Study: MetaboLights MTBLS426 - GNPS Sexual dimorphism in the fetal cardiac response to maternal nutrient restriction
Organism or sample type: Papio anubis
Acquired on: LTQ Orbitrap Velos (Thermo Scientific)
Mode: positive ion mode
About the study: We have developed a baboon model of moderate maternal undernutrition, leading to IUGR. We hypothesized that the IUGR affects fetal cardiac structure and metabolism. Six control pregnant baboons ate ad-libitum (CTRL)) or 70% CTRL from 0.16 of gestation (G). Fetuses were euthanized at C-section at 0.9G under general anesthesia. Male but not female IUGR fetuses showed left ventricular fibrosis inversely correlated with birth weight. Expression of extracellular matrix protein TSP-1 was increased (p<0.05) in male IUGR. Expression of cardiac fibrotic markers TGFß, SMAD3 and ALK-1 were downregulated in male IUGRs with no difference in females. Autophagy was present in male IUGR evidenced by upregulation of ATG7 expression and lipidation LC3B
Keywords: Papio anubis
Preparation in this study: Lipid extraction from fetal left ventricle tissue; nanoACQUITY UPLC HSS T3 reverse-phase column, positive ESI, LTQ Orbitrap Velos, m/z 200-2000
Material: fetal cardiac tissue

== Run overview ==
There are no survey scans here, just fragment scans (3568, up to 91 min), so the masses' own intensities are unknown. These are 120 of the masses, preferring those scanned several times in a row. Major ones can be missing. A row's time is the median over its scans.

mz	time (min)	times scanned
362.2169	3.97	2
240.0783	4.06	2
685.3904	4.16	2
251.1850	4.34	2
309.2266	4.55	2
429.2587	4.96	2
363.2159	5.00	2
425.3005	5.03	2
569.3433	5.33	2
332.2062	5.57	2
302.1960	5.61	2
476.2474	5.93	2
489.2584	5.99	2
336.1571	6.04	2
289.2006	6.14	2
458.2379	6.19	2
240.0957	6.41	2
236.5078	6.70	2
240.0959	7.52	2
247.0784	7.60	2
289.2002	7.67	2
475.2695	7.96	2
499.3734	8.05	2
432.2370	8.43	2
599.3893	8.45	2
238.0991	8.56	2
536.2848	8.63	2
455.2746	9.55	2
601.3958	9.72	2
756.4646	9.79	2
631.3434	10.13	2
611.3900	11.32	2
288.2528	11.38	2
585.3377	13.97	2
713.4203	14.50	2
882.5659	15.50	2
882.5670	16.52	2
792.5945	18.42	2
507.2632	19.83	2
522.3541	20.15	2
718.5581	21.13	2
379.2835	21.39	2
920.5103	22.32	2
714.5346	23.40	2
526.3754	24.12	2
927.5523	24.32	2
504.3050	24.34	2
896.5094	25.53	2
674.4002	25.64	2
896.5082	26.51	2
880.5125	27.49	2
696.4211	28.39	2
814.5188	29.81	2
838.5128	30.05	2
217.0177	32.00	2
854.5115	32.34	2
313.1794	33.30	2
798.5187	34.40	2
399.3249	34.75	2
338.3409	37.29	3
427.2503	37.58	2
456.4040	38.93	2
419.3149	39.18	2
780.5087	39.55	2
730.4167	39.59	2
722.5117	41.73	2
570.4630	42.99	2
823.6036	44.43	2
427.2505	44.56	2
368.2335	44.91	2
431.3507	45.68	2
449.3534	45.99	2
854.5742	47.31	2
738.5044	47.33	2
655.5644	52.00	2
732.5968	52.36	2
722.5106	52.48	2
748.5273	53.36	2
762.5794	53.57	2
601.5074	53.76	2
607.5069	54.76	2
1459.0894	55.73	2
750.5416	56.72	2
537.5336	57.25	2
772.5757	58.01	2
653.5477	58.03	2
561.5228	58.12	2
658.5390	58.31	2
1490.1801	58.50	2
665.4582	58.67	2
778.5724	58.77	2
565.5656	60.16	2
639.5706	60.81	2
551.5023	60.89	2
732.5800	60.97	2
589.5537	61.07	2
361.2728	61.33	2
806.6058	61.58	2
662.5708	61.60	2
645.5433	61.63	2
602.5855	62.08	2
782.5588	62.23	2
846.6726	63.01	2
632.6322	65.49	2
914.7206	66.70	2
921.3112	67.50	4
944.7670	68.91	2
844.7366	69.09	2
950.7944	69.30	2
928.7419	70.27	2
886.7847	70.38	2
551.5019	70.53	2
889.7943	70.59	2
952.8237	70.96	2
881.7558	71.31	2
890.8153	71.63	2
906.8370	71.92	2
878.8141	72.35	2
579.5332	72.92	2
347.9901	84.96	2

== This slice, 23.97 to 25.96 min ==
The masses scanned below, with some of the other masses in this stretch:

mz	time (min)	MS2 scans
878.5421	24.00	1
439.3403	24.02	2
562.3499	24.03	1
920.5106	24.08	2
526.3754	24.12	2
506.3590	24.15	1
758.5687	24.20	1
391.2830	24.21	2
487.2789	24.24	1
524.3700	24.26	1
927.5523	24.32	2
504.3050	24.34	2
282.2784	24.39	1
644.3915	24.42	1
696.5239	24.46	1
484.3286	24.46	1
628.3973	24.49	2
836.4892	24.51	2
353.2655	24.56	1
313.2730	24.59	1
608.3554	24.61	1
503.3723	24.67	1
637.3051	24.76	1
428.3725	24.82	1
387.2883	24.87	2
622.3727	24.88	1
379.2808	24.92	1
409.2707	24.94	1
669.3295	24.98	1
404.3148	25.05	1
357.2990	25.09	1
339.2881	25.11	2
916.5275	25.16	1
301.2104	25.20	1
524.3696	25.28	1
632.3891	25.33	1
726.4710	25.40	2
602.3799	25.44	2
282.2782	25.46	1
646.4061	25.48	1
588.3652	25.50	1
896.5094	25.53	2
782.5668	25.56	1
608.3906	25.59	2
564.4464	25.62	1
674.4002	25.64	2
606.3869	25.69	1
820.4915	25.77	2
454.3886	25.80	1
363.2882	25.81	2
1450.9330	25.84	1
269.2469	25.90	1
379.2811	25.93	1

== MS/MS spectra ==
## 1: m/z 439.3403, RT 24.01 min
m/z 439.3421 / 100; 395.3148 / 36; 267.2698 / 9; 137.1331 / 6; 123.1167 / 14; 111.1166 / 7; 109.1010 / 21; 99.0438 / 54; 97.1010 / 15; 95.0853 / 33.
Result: Formula C26H46O5 ([M+H]+), rings plus double bonds: 4. No structure assigned.
Fragment ions:
- 95.0853: C7H11+
- 97.1010: C7H13+
- 99.0438: C5H7O2+
- 109.1010: C8H13+
- 111.1166: C8H15+
- 123.1167: C9H15+
- 137.1331: C10H17+
- 395.3148: C24H43O4+
- 439.3421: precursor

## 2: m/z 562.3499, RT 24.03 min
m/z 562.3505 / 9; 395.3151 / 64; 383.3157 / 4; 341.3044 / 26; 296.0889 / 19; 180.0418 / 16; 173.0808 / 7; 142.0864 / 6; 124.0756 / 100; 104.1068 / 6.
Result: Small ions: 142.0864 C7H12NO2+, 124.0756 C7H10NO+, 104.1068 C5H14NO+. Tentative formulas, best first: C28H53NO8P+, score 0.28.

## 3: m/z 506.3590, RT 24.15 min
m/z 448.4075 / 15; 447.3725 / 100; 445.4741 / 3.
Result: Ion formula probably C26H53NO6P+.

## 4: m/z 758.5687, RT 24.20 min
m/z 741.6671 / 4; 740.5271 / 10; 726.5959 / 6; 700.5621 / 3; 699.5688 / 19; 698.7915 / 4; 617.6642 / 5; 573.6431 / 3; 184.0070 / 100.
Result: Ion formula probably C42H81NO8P+. (p = 0.88). Class: Glycerophospholipids.
Fragment ions:
- 699.5688: C41H80O6P+

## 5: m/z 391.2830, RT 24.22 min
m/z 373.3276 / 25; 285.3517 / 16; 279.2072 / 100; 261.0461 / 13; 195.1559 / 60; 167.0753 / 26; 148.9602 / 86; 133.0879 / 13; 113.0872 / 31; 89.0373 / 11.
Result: The ion is C24H39O4+. A better scan would help confirm this. Some main peaks are unassigned, so the spectrum may be mixed.

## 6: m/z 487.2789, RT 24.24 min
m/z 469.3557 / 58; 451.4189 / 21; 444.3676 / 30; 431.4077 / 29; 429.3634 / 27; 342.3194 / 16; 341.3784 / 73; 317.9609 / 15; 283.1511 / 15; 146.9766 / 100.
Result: Ion formula probably C23H45NaO7P+. A better scan would help confirm this. Some main peaks are unassigned, so the spectrum may be mixed.

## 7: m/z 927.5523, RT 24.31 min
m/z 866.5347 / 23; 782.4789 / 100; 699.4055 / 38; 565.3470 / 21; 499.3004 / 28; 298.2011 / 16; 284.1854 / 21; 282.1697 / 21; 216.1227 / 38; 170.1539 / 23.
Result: Small ions: 170.1539 C10H20NO+.

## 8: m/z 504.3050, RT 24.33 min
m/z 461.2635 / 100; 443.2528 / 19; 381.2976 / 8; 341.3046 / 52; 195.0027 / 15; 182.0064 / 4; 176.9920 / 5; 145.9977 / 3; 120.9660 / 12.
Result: C23H48NO7P, seen as [M+Na]+: LPE 18:0. Compound class: lysophosphatidylethanolamine.
Fragment ions:
- 145.9977: C2H6NNaO3P+
- 176.9920: C3H7NaO5P+
- 195.0027: C3H9NaO6P+
- 341.3046: C21H41O3+
- 381.2976: C21H42NaO4+
- 443.2528: C21H41NaO6P+
- 461.2635: C21H43NaO7P+

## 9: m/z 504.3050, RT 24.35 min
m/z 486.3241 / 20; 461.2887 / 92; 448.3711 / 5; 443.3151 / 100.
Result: The ion is C23H48NNaO7P+. A better scan would help confirm this.

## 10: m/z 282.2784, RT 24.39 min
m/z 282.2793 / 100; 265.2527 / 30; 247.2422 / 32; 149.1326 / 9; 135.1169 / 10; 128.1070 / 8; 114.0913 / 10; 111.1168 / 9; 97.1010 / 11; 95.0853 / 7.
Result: A weak lead: FA 18:1 amide, C18H35NO, [M+H]+. (p = 0.61).
Fragment ions:
- 95.0853: C7H11+
- 97.1010: C7H13+
- 111.1168: C8H15+
- 114.0913: C6H12NO+
- 128.1070: C7H14NO+
- 135.1169: C10H15+
- 149.1326: C11H17+
- 247.2422: C18H31+
- 265.2527: C18H33O+
- 282.2793: precursor

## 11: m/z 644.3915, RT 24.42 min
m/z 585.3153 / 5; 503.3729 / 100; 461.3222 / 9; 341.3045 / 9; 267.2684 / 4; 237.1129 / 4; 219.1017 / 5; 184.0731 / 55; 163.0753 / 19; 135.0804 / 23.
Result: Losses from the precursor: C2H8NO4P to 503.3729. Small ions: 135.0804 C9H11O+. Tentative formulas, best first: C33H59NO9P+, score 0.33.

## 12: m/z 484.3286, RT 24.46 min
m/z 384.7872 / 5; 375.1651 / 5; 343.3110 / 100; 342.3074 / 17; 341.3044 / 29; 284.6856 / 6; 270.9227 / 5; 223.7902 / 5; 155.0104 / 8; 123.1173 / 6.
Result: Losses from the precursor: C2H8NO4P to 343.3110. Small ions: 123.1173 C9H15+.

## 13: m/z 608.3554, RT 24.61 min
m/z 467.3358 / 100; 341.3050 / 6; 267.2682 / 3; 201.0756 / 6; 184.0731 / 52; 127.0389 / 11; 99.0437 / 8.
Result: Ion formula probably C29H55NO10P+. (p = 0.53).
Fragment ions:
- 99.0437: C5H7O2+
- 127.0389: C6H7O3+
- 184.0731: C5H15NO4P+
- 201.0756: C9H13O5+
- 341.3050: C21H41O3+
- 467.3358: C27H47O6+

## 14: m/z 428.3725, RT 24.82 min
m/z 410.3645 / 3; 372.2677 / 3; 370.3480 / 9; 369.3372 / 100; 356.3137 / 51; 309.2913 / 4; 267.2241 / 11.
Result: The ion is C25H50NO4+. (p = 0.94).
Fragment ions:
- 369.3372: C23H45O3+

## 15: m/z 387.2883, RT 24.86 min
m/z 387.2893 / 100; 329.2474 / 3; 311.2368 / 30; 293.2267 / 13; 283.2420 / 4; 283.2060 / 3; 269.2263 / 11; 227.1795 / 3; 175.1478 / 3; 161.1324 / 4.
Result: Level 3: related to FA 22:6 ethyl ester, with +CH2O (+30.0106 Da). Likely C25H38O3, observed as [M+H]+. The formula is firmer than the structure.
Fragment ions:
- 161.1324: C12H17+
- 175.1478: C13H19+
- 227.1795: C17H23+
- 269.2263: C20H29+
- 283.2060: C20H27O+
- 283.2420: C21H31+
- 293.2267: C22H29+
- 311.2368: C22H31O+
- 387.2893: precursor

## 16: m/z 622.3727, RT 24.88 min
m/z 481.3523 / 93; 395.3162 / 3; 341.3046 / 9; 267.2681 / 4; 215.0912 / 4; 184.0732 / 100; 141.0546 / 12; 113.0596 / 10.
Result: The ion is C30H57NO10P+. (p = 0.99). Class: Glycerophospholipids.
Fragment ions:
- 113.0596: C6H9O2+
- 141.0546: C7H9O3+
- 184.0732: C5H15NO4P+
- 215.0912: C10H15O5+
- 341.3046: C21H41O3+
- 481.3523: C28H49O6+

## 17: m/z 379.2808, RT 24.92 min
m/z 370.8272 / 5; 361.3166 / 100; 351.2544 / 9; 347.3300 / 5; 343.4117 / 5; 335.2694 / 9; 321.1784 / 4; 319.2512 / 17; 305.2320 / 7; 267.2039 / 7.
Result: The ion is C21H40NaO4+. This ion alone may not settle the call. Some main peaks are unassigned, so the spectrum may be mixed.

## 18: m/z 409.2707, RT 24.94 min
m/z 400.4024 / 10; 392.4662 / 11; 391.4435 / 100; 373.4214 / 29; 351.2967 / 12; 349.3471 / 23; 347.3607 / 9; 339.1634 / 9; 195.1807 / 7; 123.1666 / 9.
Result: Appears at about the same time as scan 15, and together they fit one molecule, C25H38O3, as [M+H]+ there and [M+Na]+ here. The ion is then C25H38NaO3+.

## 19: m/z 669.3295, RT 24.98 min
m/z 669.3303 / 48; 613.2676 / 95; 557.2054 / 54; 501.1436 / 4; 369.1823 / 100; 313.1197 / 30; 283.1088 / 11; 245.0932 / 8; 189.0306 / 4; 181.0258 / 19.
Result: Losses from the precursor: C4H8 to 613.2676. Tentative formulas, best first: C41H46N2NaO5+, score 0.14.

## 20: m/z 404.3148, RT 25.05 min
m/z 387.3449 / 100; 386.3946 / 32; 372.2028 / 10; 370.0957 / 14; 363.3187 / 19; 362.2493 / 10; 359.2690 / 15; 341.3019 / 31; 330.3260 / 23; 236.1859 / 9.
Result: Ion formula probably C25H42NO3+. Some main peaks are unassigned, so the spectrum may be mixed.

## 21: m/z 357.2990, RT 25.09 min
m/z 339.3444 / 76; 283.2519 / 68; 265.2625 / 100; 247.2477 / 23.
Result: Ion formula probably C21H41O4+. This ion alone may not settle the call. Some main peaks are unassigned, so the spectrum may be mixed.

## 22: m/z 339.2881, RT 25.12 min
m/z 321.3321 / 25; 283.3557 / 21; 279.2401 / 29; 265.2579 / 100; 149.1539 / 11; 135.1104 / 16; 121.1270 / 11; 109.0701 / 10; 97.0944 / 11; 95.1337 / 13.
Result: The ion is C21H39O3+. A better scan would help confirm this. Some main peaks are unassigned, so the spectrum may be mixed.

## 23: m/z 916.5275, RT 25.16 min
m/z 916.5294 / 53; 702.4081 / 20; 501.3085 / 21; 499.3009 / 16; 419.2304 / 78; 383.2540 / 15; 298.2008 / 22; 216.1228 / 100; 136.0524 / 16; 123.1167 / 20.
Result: Small ions: 123.1167 C9H15+.

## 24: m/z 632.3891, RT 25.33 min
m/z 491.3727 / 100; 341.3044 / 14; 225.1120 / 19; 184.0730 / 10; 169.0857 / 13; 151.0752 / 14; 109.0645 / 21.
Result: The ion is C32H59NO9P+. (p = 0.92). Class: Glycerophospholipids.
Fragment ions:
- 109.0645: C7H9O+
- 151.0752: C9H11O2+
- 169.0857: C9H13O3+
- 184.0730: C5H15NO4P+
- 225.1120: C12H17O4+
- 341.3044: C21H41O3+
- 491.3727: C30H51O5+

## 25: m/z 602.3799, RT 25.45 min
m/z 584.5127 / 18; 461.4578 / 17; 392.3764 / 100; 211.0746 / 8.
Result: Ion formula probably C31H57NO8P+. A better scan would help confirm this.

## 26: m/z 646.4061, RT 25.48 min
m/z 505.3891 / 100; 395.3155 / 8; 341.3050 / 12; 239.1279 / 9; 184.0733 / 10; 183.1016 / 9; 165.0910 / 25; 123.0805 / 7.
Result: Ion formula probably C33H61NO9P+. (p = 0.77).
Fragment ions:
- 123.0805: C8H11O+
- 165.0910: C10H13O2+
- 183.1016: C10H15O3+
- 184.0733: C5H15NO4P+
- 239.1279: C13H19O4+
- 341.3050: C21H41O3+
- 395.3155: C24H43O4+
- 505.3891: C31H53O5+

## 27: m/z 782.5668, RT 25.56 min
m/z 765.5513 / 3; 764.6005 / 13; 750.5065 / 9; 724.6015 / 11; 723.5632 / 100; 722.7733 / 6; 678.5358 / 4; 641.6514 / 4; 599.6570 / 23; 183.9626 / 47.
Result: Ion formula probably C44H81NO8P+.

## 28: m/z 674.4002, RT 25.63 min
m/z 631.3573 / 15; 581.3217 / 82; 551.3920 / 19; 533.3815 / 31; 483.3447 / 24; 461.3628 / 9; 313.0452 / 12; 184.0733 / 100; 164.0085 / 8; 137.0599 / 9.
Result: Ion formula probably C34H61NO10P+. (p = 0.69).
Fragment ions:
- 137.0599: C8H9O2+
- 184.0733: C5H15NO4P+
- 461.3628: C29H49O4+
- 533.3815: C32H53O6+
- 551.3920: C32H55O7+
- 581.3217: C31H50O8P+
- 631.3573: C32H56O10P+

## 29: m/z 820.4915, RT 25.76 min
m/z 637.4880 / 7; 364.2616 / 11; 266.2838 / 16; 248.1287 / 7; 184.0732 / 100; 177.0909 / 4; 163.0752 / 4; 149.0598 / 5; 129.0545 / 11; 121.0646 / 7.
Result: Small ions: 129.0545 C6H9O3+, 121.0646 C8H9O+.

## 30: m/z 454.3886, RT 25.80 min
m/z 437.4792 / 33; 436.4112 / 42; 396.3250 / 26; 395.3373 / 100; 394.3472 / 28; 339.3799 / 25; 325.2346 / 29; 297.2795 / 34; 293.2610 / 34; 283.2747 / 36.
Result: Ion formula probably C27H52NO4+. A better scan would help confirm this.

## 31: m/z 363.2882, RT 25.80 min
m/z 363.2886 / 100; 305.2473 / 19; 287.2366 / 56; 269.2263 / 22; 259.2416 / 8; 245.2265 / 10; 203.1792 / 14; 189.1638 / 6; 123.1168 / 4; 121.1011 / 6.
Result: The ion is C23H39O3+. (p = 1.00). Class: Fatty Acyls.
Fragment ions:
- 121.1011: C9H13+
- 123.1168: C9H15+
- 189.1638: C14H21+
- 203.1792: C15H23+
- 245.2265: C18H29+
- 259.2416: C19H31+
- 269.2263: C20H29+
- 287.2366: C20H31O+
- 305.2473: C20H33O2+
- 363.2886: precursor

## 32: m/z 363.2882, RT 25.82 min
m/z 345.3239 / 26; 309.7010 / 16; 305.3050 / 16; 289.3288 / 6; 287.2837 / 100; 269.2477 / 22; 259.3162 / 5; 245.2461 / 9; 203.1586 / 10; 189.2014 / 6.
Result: The ion is C23H39O3+. A better scan would help confirm this. Some main peaks are unassigned, so the spectrum may be mixed.

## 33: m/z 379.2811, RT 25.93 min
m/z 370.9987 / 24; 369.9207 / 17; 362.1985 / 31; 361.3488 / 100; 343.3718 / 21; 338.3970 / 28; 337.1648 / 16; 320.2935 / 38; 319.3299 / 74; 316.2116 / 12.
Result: Ion formula probably C21H40NaO4+. This ion alone may not settle the call. Some main peaks are unassigned, so the spectrum may be mixed.

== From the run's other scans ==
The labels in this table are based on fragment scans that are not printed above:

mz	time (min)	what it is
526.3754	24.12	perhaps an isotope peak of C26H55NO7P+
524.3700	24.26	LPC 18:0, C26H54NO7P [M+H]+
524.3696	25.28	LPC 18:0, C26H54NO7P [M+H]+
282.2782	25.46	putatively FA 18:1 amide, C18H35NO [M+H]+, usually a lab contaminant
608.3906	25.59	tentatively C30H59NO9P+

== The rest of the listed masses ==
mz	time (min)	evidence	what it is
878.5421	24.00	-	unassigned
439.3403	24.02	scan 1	probably C26H46O5 [M+H]+
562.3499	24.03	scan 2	unassigned
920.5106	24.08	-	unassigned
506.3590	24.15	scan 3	tentatively C26H53NO6P+
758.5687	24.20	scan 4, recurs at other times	tentatively C42H81NO8P+ (perhaps background, or a peak's tail)
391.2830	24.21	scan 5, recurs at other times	probably C24H39O4+ (the spectrum may be mixed) (perhaps background, or a peak's tail)
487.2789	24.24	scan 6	tentatively C23H45NaO7P+ (the spectrum may be mixed)
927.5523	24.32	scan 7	unassigned
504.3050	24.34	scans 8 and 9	putatively LPE 18:0, C23H48NO7P [M+Na]+
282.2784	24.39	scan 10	tentatively FA 18:1 amide, C18H35NO [M+H]+, usually a lab contaminant
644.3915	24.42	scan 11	unassigned
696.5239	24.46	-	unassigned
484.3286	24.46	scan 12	unassigned
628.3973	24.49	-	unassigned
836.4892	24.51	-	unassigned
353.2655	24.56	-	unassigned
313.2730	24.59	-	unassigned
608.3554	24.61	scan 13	tentatively C29H55NO10P+
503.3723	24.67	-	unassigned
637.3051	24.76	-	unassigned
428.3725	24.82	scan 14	C25H50NO4+
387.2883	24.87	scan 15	probably C25H38O3 [M+H]+
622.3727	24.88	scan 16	C30H57NO10P+
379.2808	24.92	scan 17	probably C21H40NaO4+ (the spectrum may be mixed)
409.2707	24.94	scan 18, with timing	probably [M+Na]+ of the molecule that gives 387.2883 (C25H38O3)
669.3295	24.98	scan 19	unassigned
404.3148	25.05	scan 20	tentatively C25H42NO3+ (the spectrum may be mixed)
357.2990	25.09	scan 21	tentatively C21H41O4+ (the spectrum may be mixed)
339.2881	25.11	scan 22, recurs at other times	probably C21H39O3+ (the spectrum may be mixed) (perhaps background, or a peak's tail)
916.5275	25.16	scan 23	unassigned
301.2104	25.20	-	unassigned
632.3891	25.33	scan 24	C32H59NO9P+
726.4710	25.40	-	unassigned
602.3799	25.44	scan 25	tentatively C31H57NO8P+
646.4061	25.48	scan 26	tentatively C33H61NO9P+
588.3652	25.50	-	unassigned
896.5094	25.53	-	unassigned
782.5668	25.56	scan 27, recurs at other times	tentatively C44H81NO8P+ (perhaps background, or a peak's tail)
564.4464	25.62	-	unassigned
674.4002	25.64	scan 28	tentatively C34H61NO10P+
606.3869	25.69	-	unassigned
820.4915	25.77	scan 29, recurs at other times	unassigned (perhaps background, or a peak's tail)
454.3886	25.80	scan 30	tentatively C27H52NO4+
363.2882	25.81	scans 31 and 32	C23H39O3+
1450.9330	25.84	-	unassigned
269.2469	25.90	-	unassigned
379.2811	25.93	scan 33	tentatively C21H40NaO4+ (the spectrum may be mixed)

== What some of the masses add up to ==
- At 24.87 min, 2 masses probably come from one molecule, C25H38O3: 387.2883 [M+H]+ and 409.2707 [M+Na]+.